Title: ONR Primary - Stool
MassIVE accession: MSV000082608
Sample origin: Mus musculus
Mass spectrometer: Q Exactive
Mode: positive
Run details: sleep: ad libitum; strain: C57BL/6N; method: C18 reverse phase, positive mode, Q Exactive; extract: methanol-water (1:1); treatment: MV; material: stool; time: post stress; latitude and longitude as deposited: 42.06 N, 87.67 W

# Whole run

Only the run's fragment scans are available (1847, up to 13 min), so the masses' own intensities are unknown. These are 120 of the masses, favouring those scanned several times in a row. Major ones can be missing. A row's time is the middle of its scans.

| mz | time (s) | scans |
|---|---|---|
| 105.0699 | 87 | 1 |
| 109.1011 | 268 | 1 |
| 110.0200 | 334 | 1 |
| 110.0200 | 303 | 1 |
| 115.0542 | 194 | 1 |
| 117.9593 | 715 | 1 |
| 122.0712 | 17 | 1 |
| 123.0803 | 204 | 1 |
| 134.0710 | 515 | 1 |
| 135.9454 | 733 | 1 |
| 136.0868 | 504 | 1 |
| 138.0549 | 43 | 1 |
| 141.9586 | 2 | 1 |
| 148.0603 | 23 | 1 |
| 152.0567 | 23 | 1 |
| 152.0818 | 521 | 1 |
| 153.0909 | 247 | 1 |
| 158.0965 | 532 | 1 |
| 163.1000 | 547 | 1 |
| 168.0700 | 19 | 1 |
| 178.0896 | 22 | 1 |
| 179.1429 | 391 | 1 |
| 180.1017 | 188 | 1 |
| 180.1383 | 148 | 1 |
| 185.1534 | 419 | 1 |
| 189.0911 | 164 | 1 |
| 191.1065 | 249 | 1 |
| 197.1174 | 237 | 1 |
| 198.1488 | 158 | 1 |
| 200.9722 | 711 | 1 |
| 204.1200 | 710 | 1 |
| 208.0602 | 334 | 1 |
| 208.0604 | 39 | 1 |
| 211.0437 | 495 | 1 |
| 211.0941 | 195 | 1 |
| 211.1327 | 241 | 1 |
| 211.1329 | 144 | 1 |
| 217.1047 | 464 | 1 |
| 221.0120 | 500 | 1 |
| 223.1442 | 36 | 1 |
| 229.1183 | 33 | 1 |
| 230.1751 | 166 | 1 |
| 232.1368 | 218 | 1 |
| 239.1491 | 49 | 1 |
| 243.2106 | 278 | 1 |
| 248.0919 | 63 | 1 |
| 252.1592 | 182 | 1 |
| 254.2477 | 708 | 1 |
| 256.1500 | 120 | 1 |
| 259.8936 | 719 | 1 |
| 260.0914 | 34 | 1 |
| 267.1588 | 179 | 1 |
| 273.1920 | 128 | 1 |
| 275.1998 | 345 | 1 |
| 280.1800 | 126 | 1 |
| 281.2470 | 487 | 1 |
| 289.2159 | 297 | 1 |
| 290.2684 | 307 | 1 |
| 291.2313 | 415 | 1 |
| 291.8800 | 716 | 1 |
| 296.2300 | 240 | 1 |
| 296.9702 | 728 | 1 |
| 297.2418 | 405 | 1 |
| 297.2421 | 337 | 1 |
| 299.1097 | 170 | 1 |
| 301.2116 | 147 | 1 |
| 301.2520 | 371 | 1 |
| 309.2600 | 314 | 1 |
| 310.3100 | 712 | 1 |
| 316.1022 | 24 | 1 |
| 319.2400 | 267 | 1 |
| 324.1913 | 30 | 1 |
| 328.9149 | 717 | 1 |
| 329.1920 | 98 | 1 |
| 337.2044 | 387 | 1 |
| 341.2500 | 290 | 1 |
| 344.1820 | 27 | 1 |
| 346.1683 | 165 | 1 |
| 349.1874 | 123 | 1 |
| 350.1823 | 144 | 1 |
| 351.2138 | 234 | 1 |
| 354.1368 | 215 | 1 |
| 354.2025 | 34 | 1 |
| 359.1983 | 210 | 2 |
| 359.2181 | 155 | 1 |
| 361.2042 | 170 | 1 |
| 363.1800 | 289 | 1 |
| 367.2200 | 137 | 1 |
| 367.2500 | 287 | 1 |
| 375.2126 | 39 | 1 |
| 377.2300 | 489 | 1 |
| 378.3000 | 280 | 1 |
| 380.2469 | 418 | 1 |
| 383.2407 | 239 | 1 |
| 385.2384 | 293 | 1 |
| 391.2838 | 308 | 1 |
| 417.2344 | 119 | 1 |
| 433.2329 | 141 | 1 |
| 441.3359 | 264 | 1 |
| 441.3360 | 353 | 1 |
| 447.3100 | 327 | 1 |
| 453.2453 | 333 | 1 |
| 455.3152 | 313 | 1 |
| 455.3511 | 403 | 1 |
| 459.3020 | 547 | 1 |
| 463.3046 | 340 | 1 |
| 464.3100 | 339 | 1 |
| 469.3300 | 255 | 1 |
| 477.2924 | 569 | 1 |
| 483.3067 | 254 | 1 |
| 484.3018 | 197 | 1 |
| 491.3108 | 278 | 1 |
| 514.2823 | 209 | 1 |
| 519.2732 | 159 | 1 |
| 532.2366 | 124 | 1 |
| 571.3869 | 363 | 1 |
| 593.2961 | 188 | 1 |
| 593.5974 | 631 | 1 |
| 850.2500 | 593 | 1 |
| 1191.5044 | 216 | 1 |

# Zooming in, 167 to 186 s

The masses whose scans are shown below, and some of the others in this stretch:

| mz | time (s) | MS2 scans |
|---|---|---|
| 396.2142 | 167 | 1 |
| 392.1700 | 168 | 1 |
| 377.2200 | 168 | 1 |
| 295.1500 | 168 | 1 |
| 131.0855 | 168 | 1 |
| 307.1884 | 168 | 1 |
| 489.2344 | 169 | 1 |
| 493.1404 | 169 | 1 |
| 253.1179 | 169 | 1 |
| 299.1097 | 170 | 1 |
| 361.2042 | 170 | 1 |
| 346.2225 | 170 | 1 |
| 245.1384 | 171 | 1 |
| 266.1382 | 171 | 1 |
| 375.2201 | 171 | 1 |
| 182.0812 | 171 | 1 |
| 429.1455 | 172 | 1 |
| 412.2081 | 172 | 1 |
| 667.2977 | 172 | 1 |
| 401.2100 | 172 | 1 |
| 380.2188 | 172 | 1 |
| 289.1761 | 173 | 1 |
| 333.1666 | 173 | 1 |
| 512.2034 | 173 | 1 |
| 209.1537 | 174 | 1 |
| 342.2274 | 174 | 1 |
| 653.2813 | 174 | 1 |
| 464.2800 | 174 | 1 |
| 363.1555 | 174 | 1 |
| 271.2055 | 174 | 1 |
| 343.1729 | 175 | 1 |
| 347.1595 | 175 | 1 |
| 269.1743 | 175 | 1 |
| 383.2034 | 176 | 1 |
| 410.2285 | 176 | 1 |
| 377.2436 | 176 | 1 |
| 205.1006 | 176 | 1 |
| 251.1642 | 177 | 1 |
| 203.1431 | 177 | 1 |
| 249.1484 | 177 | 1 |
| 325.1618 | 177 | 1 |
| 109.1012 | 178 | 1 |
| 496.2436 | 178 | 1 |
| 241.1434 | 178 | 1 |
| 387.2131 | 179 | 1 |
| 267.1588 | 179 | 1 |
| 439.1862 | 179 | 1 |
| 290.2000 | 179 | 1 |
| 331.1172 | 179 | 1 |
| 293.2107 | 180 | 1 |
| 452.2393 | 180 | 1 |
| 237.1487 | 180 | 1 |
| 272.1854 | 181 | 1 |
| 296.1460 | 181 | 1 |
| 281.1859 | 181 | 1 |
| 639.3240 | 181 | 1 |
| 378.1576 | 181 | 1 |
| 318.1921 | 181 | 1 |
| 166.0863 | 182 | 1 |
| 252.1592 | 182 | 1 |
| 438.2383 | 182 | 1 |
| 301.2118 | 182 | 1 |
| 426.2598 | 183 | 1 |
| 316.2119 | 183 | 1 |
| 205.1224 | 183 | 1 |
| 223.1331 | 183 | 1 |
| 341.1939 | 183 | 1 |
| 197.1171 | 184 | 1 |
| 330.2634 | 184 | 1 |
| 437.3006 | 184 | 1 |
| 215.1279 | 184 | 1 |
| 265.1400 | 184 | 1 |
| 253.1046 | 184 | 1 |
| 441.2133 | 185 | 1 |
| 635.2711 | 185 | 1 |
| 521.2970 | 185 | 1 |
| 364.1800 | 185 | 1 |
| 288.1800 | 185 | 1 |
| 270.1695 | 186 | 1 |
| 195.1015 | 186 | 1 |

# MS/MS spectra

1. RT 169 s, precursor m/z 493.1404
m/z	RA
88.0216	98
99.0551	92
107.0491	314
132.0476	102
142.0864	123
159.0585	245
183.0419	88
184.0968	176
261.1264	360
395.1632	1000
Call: Likely formula C19H29N2O9PS ([M+H]+, ion C19H30N2O9PS+). Likely class: Carboxylic acids and derivatives.
Peak formulas, by exact mass: 88.0216 C3H6NS+ | 99.0551 C4H7N2O+ | 107.0491 C7H7O+ | 132.0476 C5H10NOS+ | 142.0864 C7H12NO2+ | 159.0585 C6H11N2OS+ | 183.0419 C5H12O5P+ | 184.0968 C9H14NO3+ | 395.1632 C19H27N2O5S+
Possible structures for C19H29N2O9PS [M+H]+ (probability): 19% CC(C)(COP(=O)(O)O)C(O)C(=O)NCCC(=O)NCCSC(=O)Cc1ccc(O)cc1 (in silico) | 81% none of these

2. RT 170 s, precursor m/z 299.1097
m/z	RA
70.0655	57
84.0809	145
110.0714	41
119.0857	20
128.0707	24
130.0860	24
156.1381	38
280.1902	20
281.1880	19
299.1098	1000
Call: Formula candidates: C10H15N6O5+ 0.21. Fragments with one fitting formula: 130.0860 C6H12NO2+, 128.0707 C6H10NO2+, 119.0857 C9H11+, 110.0714 C5H8N3+, 84.0809 C5H10N+, 70.0655 C4H8N+.

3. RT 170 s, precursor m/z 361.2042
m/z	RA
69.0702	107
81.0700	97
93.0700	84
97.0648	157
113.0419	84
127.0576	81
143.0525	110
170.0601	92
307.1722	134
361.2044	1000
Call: Precursor loses 3 H2O to 307.1722. Fragments with one fitting formula: 97.0648 C6H9O+, 93.0700 C7H9+, 81.0700 C6H9+, 69.0702 C5H9+.

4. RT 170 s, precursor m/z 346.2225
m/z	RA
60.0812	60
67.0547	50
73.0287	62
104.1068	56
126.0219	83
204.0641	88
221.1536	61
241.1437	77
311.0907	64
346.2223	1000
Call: Best ion formula, uncertain: C17H32NO6+. This ion alone may not settle the call.
Peak formulas, by exact mass: 60.0812 C3H10N+ | 67.0547 C5H7+ | 73.0287 C3H5O2+ | 104.1068 C5H14NO+ | 221.1536 C14H21O2+ | 241.1437 C13H21O4+ | 346.2223 precursor

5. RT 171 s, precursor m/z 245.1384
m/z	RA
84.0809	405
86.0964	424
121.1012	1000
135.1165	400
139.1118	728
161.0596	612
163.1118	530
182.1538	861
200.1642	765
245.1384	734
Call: Fragments with one fitting formula: 139.1118 C9H15O+, 135.1165 C10H15+, 121.1012 C9H13+, 86.0964 C5H12N+, 84.0809 C5H10N+.

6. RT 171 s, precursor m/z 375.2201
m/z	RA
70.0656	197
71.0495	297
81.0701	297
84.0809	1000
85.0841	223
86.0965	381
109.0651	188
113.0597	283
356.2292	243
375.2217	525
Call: Fragments with one fitting formula: 113.0597 C6H9O2+, 109.0651 C7H9O+, 86.0965 C5H12N+, 84.0809 C5H10N+, 81.0701 C6H9+, 71.0495 C4H7O+, 70.0656 C4H8N+.

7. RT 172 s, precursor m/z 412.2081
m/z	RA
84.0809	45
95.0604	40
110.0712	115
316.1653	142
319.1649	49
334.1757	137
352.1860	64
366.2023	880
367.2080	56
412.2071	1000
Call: Formula candidates: C19H30N3O7+ 0.77. The first would be C19H29N3O7 as [M+H]+. If C19H30N3O7+: assigned ions: 366.2023 C18H28N3O5+, 352.1860 C17H26N3O5+, 334.1757 C17H24N3O4+, 319.1649 C17H23N2O4+, 316.1653 C17H22N3O3+, 110.0712 C5H8N3+, 95.0604 C5H7N2+, 84.0809 C5H10N+. Precursor loses CH2O2 to 366.2023.

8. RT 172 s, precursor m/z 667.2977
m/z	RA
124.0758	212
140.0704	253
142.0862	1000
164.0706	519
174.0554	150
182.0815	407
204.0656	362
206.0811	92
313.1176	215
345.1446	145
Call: Fragments with one fitting formula: 142.0862 C7H12NO2+, 140.0704 C7H10NO2+, 124.0758 C7H10NO+.

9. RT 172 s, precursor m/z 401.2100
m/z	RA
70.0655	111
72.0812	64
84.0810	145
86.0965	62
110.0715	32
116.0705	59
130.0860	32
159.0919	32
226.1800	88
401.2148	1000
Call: Fragments with one fitting formula: 159.0919 C10H11N2+, 130.0860 C6H12NO2+, 116.0705 C5H10NO2+, 110.0715 C5H8N3+, 86.0965 C5H12N+, 84.0810 C5H10N+, 72.0812 C4H10N+, 70.0655 C4H8N+.

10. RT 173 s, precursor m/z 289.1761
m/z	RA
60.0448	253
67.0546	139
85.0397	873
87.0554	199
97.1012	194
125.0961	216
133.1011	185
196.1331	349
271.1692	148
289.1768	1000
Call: Formula candidates: C13H25N2O5+ 0.88. The first would be C13H24N2O5 as [M+H]+. If C13H25N2O5+: assigned product ions: 196.1331 C11H18NO2+, 133.1011 C10H13+, 125.0961 C8H13O+, 97.1012 C7H13+, 87.0554 C3H7N2O+, 85.0397 C3H5N2O+, 67.0546 C5H7+, 60.0448 C2H6NO+.

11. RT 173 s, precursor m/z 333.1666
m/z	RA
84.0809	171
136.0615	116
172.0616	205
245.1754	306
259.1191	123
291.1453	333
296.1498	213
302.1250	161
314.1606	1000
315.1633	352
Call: Best ion formula, uncertain: C15H21N6O3+. This scan alone may not settle the call.

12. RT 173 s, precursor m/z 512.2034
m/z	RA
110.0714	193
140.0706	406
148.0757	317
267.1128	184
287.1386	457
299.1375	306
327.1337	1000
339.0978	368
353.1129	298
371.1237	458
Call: Best ion formula, uncertain: C26H30N3O8+.
Peak formulas, by exact mass: 110.0714 C5H8N3+ | 140.0706 C7H10NO2+ | 148.0757 C9H10NO+ | 267.1128 C16H15N2O2+ | 287.1386 C16H19N2O3+ | 299.1375 C14H21NO6+• | 327.1337 C18H19N2O4+ | 339.0978 C18H15N2O5+ | 353.1129 C19H17N2O5+ | 371.1237 C19H19N2O6+

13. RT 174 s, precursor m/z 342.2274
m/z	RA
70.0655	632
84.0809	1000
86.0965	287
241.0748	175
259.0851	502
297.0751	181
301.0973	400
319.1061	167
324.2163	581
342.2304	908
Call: Formula candidates: C18H32NO5+ 0.85. The first would be C18H31NO5 as [M+H]+. If C18H32NO5+: fragments: 324.2163 C18H30NO4+, 86.0965 C5H12N+, 84.0809 C5H10N+, 70.0655 C4H8N+. Precursor loses H2O to 324.2163.

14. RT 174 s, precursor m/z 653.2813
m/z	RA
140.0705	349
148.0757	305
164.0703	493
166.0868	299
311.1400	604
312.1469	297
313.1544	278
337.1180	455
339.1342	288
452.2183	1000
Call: Fragments with one fitting formula: 166.0868 C9H12NO2+, 140.0705 C7H10NO2+.

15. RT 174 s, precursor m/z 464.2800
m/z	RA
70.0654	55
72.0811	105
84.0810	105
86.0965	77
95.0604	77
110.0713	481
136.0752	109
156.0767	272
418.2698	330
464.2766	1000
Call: Fragments with one fitting formula: 156.0767 C6H10N3O2+, 110.0713 C5H8N3+, 95.0604 C5H7N2+, 86.0965 C5H12N+, 84.0810 C5H10N+, 72.0811 C4H10N+, 70.0654 C4H8N+.

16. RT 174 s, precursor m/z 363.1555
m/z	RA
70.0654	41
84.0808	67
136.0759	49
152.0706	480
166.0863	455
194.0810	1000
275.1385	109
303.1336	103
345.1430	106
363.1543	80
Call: Best ion formula, uncertain: C18H23N2O6+.
Peak formulas, by exact mass: 70.0654 C4H8N+ | 84.0808 C5H10N+ | 136.0759 C8H10NO+ | 152.0706 C8H10NO2+ | 166.0863 C9H12NO2+ | 194.0810 C10H12NO3+ | 275.1385 C15H19N2O3+ | 303.1336 C16H19N2O4+ | 363.1543 precursor

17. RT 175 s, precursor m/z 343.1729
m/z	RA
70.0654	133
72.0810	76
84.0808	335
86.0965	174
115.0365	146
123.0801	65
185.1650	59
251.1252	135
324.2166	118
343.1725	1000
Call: Fragments with one fitting formula: 86.0965 C5H12N+, 84.0808 C5H10N+, 72.0810 C4H10N+, 70.0654 C4H8N+.

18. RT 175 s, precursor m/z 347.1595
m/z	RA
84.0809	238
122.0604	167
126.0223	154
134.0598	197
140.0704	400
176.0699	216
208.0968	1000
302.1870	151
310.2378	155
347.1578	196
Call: Formula candidates: C18H23N2O5+ 0.46. Fragments with one fitting formula: 140.0704 C7H10NO2+, 122.0604 C7H8NO+, 84.0809 C5H10N+.

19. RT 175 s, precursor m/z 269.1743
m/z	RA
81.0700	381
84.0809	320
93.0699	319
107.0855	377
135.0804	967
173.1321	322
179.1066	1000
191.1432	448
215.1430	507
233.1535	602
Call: Precursor loses 2 H2O to 233.1535, 3 H2O to 215.1430. Fragments with one fitting formula: 135.0804 C9H11O+, 107.0855 C8H11+, 93.0699 C7H9+, 84.0809 C5H10N+, 81.0700 C6H9+.

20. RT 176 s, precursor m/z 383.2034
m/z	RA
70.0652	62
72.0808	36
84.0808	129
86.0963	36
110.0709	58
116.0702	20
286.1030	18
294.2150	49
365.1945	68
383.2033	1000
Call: Formula candidates: C16H27N6O5+ 0.48. Fragments with one fitting formula: 116.0702 C5H10NO2+, 110.0709 C5H8N3+, 86.0963 C5H12N+, 84.0808 C5H10N+, 72.0808 C4H10N+, 70.0652 C4H8N+.

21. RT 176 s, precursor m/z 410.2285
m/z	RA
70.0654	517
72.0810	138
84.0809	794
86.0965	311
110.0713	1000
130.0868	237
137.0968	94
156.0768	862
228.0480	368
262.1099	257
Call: Formula candidates: C20H32N3O6+ 0.36. Fragments with one fitting formula: 156.0768 C6H10N3O2+, 137.0968 C9H13O+, 130.0868 C6H12NO2+, 110.0713 C5H8N3+, 86.0965 C5H12N+, 84.0809 C5H10N+, 72.0810 C4H10N+, 70.0654 C4H8N+.

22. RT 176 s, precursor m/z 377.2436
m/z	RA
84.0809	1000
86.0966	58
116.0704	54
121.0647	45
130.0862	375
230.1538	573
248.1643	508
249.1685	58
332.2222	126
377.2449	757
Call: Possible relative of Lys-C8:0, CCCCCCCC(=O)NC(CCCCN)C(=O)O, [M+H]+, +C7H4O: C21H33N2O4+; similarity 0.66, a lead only. Formula candidates: C21H33N2O4+ 0.77. The first would be C21H32N2O4 as [M+H]+. If C21H33N2O4+: fragments: 332.2222 C20H30NO3+, 248.1643 C15H22NO2+, 230.1538 C15H20NO+, 130.0862 C6H12NO2+, 121.0647 C8H9O+, 116.0704 C5H10NO2+, 86.0966 C5H12N+, 84.0809 C5H10N+. Precursor loses CH3NO to 332.2222.

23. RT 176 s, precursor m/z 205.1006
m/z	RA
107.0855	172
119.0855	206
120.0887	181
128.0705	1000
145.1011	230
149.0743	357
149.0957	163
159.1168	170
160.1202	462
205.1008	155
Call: Likely formula C8H16N2O2S ([M+H]+, ion C8H17N2O2S+). Likely class: Carboxylic acids and derivatives.
Peak formulas, by exact mass: 107.0855 C8H11+ | 128.0705 C6H10NO2+ | 149.0743 C5H13N2OS+ | 205.1008 precursor
Possible structures for C8H16N2O2S [M+H]+ (probability): 15% CCC(=O)NCCC(=O)NCCS (in silico) | 85% none of these

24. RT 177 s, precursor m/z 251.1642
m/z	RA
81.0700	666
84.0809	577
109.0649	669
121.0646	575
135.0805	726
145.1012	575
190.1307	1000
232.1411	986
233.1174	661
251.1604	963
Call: Fragments with one fitting formula: 145.1012 C11H13+, 135.0805 C9H11O+, 121.0646 C8H9O+, 109.0649 C7H9O+, 84.0809 C5H10N+, 81.0700 C6H9+.

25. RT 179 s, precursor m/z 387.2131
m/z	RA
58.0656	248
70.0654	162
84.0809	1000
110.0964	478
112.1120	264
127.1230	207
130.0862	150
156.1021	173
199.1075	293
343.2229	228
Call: Formula candidates: C18H31N2O7+ 0.15. Precursor loses CO2 to 343.2229. Fragments with one fitting formula: 156.1021 C8H14NO2+, 130.0862 C6H12NO2+, 127.1230 C7H15N2+, 112.1120 C7H14N+, 110.0964 C7H12N+, 84.0809 C5H10N+, 70.0654 C4H8N+, 58.0656 C3H8N+.

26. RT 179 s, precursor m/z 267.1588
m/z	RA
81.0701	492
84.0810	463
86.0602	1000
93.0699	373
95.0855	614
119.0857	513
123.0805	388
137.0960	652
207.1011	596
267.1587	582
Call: Fragments with one fitting formula: 137.0960 C9H13O+, 123.0805 C8H11O+, 119.0857 C9H11+, 95.0855 C7H11+, 93.0699 C7H9+, 86.0602 C4H8NO+, 84.0810 C5H10N+, 81.0701 C6H9+.

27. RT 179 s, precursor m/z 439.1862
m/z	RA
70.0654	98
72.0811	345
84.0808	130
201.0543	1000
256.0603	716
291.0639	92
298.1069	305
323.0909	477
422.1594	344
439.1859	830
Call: Best ion formula, uncertain: C24H27N2O6+.
Peak formulas, by exact mass: 70.0654 C4H8N+ | 72.0811 C4H10N+ | 84.0808 C5H10N+ | 201.0543 C12H9O3+ | 256.0603 C14H10NO4+ | 291.0639 C18H11O4+ | 298.1069 C17H16NO4+ | 323.0909 C19H15O5+ | 422.1594 C24H24NO6+ | 439.1859 precursor

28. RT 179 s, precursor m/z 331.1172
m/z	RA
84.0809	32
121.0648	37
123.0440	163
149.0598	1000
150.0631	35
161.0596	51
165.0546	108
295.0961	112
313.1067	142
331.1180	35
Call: Likely formula C18H18O6 ([M+H]+, ion C18H19O6+). Likely class: Furanoid lignans.
Peak formulas, by exact mass: 123.0440 C7H7O2+ | 149.0598 C9H9O2+ | 161.0596 C10H9O2+ | 165.0546 C9H9O3+ | 295.0961 C18H15O4+ | 313.1067 C18H17O5+ | 331.1180 precursor
Possible structures for C18H18O6 [M+H]+ (probability): 13% 3,4-bis[(3,4-dihydroxyphenyl)methyl]oxolan-2-one, O=C1OCC(Cc2ccc(O)c(O)c2)C1Cc1ccc(O)c(O)c1 | 6% O=C1OCC(Cc2cc(O)cc(O)c2)C1Cc1cc(O)cc(O)c1 (in silico) | 81% none of these

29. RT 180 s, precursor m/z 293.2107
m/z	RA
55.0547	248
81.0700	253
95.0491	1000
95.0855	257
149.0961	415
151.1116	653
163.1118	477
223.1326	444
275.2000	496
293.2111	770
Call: [M+H-H2O]+ of FA 18:3;O2, C18H30O4; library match, given at the level the spectrum supports. (fatty acid).
Peak formulas, by exact mass: 55.0547 C4H7+ | 81.0700 C6H9+ | 95.0491 C6H7O+ | 95.0855 C7H11+ | 149.0961 C10H13O+ | 163.1118 C11H15O+ | 223.1326 C13H19O3+ | 275.2000 C18H27O2+ | 293.2111 precursor

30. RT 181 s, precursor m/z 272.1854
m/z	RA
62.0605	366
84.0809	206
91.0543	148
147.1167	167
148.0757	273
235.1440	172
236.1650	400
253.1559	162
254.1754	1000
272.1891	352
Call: Composition C14H26NO4+; not identified further.
Peak formulas, by exact mass: 62.0605 C2H8NO+ | 84.0809 C5H10N+ | 91.0543 C7H7+ | 147.1167 C11H15+ | 148.0757 C9H10NO+ | 236.1650 C14H22NO2+ | 254.1754 C14H24NO3+

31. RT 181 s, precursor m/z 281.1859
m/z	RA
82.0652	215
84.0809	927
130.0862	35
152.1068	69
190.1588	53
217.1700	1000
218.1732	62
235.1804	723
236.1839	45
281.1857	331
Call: Best ion formula, uncertain: C15H25N2O3+.
Peak formulas, by exact mass: 82.0652 C5H8N+ | 84.0809 C5H10N+ | 152.1068 C9H14NO+ | 190.1588 C13H20N+ | 217.1700 C14H21N2+ | 235.1804 C14H23N2O+ | 281.1857 precursor

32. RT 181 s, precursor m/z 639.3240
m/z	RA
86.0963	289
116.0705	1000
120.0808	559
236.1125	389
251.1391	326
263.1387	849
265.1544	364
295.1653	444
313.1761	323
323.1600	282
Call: Likely formula C30H46N4O11 ([M+H]+, ion C30H47N4O11+). Likely class: Carboxylic acids and derivatives.
Peak formulas, by exact mass: 86.0963 C5H12N+ | 116.0705 C5H10NO2+ | 120.0808 C8H10N+ | 236.1125 C9H18NO6+ | 251.1391 C13H19N2O3+ | 263.1387 C14H19N2O3+ | 265.1544 C14H21N2O3+ | 295.1653 C15H23N2O4+ | 313.1761 C15H25N2O5+ | 323.1600 C16H23N2O5+
Possible structures for C30H46N4O11 [M+H]+ (probability): 18% CC(C)CC(NC(=O)C(NCC(=O)C(O)C(O)C(O)CO)C(C)O)C(=O)NC(Cc1ccccc1)C(=O)N1CCCC1C(=O)O (in silico) | 82% none of these

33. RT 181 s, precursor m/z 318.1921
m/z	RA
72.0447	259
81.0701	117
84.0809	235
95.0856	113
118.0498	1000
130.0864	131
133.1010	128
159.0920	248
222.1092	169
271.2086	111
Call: Formula candidates: C15H28NO6+ 0.14. Fragments with one fitting formula: 159.0920 C10H11N2+, 133.1010 C10H13+, 130.0864 C6H12NO2+, 118.0498 C4H8NO3+, 95.0856 C7H11+, 84.0809 C5H10N+, 81.0701 C6H9+, 72.0447 C3H6NO+.

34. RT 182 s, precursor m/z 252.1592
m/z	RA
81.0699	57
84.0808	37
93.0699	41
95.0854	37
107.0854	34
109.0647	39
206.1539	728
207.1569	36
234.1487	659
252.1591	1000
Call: Composition C14H22NO3+; not identified further.
Peak formulas, by exact mass: 81.0699 C6H9+ | 84.0808 C5H10N+ | 93.0699 C7H9+ | 95.0854 C7H11+ | 107.0854 C8H11+ | 109.0647 C7H9O+ | 206.1539 C13H20NO+ | 234.1487 C14H20NO2+ | 252.1591 precursor

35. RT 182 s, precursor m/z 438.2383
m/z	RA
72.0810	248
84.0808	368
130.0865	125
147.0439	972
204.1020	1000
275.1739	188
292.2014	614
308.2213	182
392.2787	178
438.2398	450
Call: Tentative: Dicoumaroyl Spermidine (C25H31N3O4, [M+H]+), O=C(C=Cc1ccc(O)cc1)NCCCCNCCCNC(=O)C=Cc1ccc(O)cc1, or a close isomer. Class: Benzenoids > Benzene and substituted derivatives.
Peak formulas, by exact mass: 72.0810 C4H10N+ | 147.0439 C9H7O2+ | 204.1020 C12H14NO2+ | 292.2014 C16H26N3O2+ | 438.2398 precursor

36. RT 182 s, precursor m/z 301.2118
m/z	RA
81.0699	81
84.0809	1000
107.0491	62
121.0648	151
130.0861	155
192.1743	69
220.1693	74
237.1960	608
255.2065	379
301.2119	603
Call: Likely formula C15H28N2O4 ([M+H]+, ion C15H29N2O4+). Likely class: Carboxylic acids and derivatives.
Peak formulas, by exact mass: 81.0699 C6H9+ | 84.0809 C5H10N+ | 107.0491 C7H7O+ | 121.0648 C8H9O+ | 130.0861 C6H12NO2+ | 192.1743 C13H22N+ | 220.1693 C14H22NO+ | 237.1960 C14H25N2O+ | 255.2065 C14H27N2O2+ | 301.2119 precursor
Possible structures for C15H28N2O4 [M+H]+ (probability): 8% 6-amino-2-(9-oxononanoylamino)hexanoic acid, NCCCCC(NC(=O)CCCCCCCC=O)C(=O)O | 4% 6-amino-2-(8-oxononanoylamino)hexanoic acid, CC(=O)CCCCCCC(=O)NC(CCCCN)C(=O)O | 88% none of these

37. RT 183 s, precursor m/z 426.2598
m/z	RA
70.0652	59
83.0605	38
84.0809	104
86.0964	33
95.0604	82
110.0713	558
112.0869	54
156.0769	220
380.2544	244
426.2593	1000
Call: Formula C21H35N3O6 ([M+H]+), rings plus double bonds: 6. No structure assigned.
Peak formulas, by exact mass: 70.0652 C4H8N+ | 83.0605 C4H7N2+ | 84.0809 C5H10N+ | 86.0964 C5H12N+ | 95.0604 C5H7N2+ | 110.0713 C5H8N3+ | 112.0869 C5H10N3+ | 156.0769 C6H10N3O2+ | 380.2544 C20H34N3O4+ | 426.2593 precursor

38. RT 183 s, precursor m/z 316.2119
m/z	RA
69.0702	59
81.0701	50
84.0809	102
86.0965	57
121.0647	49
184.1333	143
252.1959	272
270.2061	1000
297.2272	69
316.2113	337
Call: Likely formula C16H29NO5 ([M+H]+, ion C16H30NO5+). Likely class: Carboxylic acids and derivatives.
Peak formulas, by exact mass: 69.0702 C5H9+ | 81.0701 C6H9+ | 84.0809 C5H10N+ | 86.0965 C5H12N+ | 121.0647 C8H9O+ | 184.1333 C10H18NO2+ | 252.1959 C15H26NO2+ | 270.2061 C15H28NO3+ | 316.2113 precursor

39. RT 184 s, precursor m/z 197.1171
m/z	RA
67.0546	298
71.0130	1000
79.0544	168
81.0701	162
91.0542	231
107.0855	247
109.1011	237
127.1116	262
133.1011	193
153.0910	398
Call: Composition C11H17O3+; not identified further.
Peak formulas, by exact mass: 67.0546 C5H7+ | 71.0130 C3H3O2+ | 79.0544 C6H7+ | 81.0701 C6H9+ | 91.0542 C7H7+ | 107.0855 C8H11+ | 109.1011 C8H13+ | 127.1116 C8H15O+ | 133.1011 C10H13+ | 153.0910 C9H13O2+

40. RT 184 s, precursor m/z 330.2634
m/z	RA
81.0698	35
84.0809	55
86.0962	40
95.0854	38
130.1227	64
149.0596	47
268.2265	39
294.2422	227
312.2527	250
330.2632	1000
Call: Likely formula C18H35NO4 ([M+H]+, ion C18H36NO4+).
Peak formulas, by exact mass: 81.0698 C6H9+ | 84.0809 C5H10N+ | 86.0962 C5H12N+ | 95.0854 C7H11+ | 130.1227 C7H16NO+ | 149.0596 C9H9O2+ | 268.2265 C16H30NO2+ | 294.2422 C18H32NO2+ | 312.2527 C18H34NO3+ | 330.2632 precursor
Possible structures for C18H35NO4 [M+H]+ (probability): 6% CC1NC(CCCCCCCCCC(O)CC(=O)O)CCC1O | 4% CC(O)C1CCC(CCCCCCCCCC(O)CC(=O)O)N1 | 90% none of these

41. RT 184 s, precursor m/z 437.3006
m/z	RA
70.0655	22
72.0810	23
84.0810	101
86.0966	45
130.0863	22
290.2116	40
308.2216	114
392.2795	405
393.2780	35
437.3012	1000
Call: C24H41N2O5+ fits the precursor's mass; [M+H]+ of C24H40N2O5. Structure not assigned.
Peak formulas, by exact mass: 70.0655 C4H8N+ | 72.0810 C4H10N+ | 84.0810 C5H10N+ | 86.0966 C5H12N+ | 130.0863 C6H12NO2+ | 290.2116 C18H28NO2+ | 308.2216 C18H30NO3+ | 392.2795 C23H38NO4+ | 437.3012 precursor

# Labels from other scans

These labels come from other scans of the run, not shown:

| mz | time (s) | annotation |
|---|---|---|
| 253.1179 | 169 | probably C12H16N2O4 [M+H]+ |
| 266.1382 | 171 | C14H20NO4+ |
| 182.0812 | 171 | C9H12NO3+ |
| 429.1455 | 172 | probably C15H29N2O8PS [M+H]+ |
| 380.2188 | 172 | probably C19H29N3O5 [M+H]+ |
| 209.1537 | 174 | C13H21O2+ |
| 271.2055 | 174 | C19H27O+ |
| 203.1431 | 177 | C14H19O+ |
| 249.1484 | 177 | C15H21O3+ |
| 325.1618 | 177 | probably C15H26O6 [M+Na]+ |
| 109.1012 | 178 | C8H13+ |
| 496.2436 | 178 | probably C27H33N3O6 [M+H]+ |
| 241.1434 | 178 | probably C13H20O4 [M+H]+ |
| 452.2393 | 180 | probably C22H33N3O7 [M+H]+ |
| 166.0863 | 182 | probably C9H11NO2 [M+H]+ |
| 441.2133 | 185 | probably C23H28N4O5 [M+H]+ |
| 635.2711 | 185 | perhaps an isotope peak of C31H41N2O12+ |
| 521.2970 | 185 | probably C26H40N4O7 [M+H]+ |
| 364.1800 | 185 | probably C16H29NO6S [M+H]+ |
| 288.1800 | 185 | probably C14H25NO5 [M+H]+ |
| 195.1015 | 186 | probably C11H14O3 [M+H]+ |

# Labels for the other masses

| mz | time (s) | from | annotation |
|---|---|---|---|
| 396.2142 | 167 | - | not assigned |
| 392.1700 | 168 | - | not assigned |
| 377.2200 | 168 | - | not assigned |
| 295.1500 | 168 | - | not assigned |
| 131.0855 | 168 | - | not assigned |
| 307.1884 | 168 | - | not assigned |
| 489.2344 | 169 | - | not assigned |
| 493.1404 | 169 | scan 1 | probably C19H29N2O9PS [M+H]+ |
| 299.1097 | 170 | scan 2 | not assigned |
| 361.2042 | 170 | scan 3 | not assigned |
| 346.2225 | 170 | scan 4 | tentatively C17H32NO6+ |
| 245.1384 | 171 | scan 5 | not assigned |
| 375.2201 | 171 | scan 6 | not assigned |
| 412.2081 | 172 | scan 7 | not assigned |
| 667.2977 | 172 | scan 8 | not assigned |
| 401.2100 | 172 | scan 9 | not assigned |
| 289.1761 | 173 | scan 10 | not assigned |
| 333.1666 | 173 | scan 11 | tentatively C15H21N6O3+ |
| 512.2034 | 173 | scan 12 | tentatively C26H30N3O8+ |
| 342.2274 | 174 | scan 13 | not assigned |
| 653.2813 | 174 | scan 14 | not assigned |
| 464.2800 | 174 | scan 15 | not assigned |
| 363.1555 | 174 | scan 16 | tentatively C18H23N2O6+ |
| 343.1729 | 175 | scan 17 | not assigned |
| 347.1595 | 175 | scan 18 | not assigned |
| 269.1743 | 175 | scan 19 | not assigned |
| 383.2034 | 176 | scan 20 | not assigned |
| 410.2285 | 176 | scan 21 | not assigned |
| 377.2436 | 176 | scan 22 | not assigned |
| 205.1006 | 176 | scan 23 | probably C8H16N2O2S [M+H]+ |
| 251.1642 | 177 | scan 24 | not assigned |
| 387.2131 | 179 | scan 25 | not assigned |
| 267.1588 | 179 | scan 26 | not assigned |
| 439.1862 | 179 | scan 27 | tentatively C24H27N2O6+ |
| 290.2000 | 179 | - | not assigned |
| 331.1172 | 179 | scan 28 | probably C18H18O6 [M+H]+ |
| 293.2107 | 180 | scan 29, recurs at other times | putatively FA 18:3;O2, C18H30O4 [M+H-H2O]+ (perhaps background, or a peak's tail) |
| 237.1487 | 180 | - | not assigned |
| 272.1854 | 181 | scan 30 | C14H26NO4+ |
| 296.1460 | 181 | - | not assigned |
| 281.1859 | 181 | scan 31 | tentatively C15H25N2O3+ |
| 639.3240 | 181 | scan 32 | probably C30H46N4O11 [M+H]+ |
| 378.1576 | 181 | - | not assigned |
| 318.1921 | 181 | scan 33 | not assigned |
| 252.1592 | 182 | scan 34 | C14H22NO3+ |
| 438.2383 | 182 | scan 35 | tentatively Dicoumaroyl Spermidine or an isomer, C25H31N3O4 [M+H]+ |
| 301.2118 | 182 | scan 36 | probably C15H28N2O4 [M+H]+ |
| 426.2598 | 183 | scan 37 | probably C21H35N3O6 [M+H]+ |
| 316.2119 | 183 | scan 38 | probably C16H29NO5 [M+H]+ |
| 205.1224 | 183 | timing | probably [M+H-2H2O]+ of the molecule that gives 241.1434 (C13H20O4) |
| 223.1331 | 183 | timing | probably [M+H-H2O]+ of the molecule that gives 241.1434 (C13H20O4) |
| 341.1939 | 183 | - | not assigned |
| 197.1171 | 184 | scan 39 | C11H17O3+ |
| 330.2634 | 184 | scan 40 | probably C18H35NO4 [M+H]+ |
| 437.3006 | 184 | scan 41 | probably C24H40N2O5 [M+H]+ |
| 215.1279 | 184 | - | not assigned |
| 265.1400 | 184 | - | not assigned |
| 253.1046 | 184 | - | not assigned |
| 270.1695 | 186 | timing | probably [M+H-H2O]+ of the molecule that gives 288.1800 (C14H25NO5) |

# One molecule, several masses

- At 178 s, 3 masses probably come from one molecule, C13H20O4: 241.1434 [M+H]+, 223.1331 [M+H-H2O]+ and 205.1224 [M+H-2H2O]+.
- At 185 s, 2 masses probably come from one molecule, C14H25NO5: 288.1800 [M+H]+ and 270.1695 [M+H-H2O]+.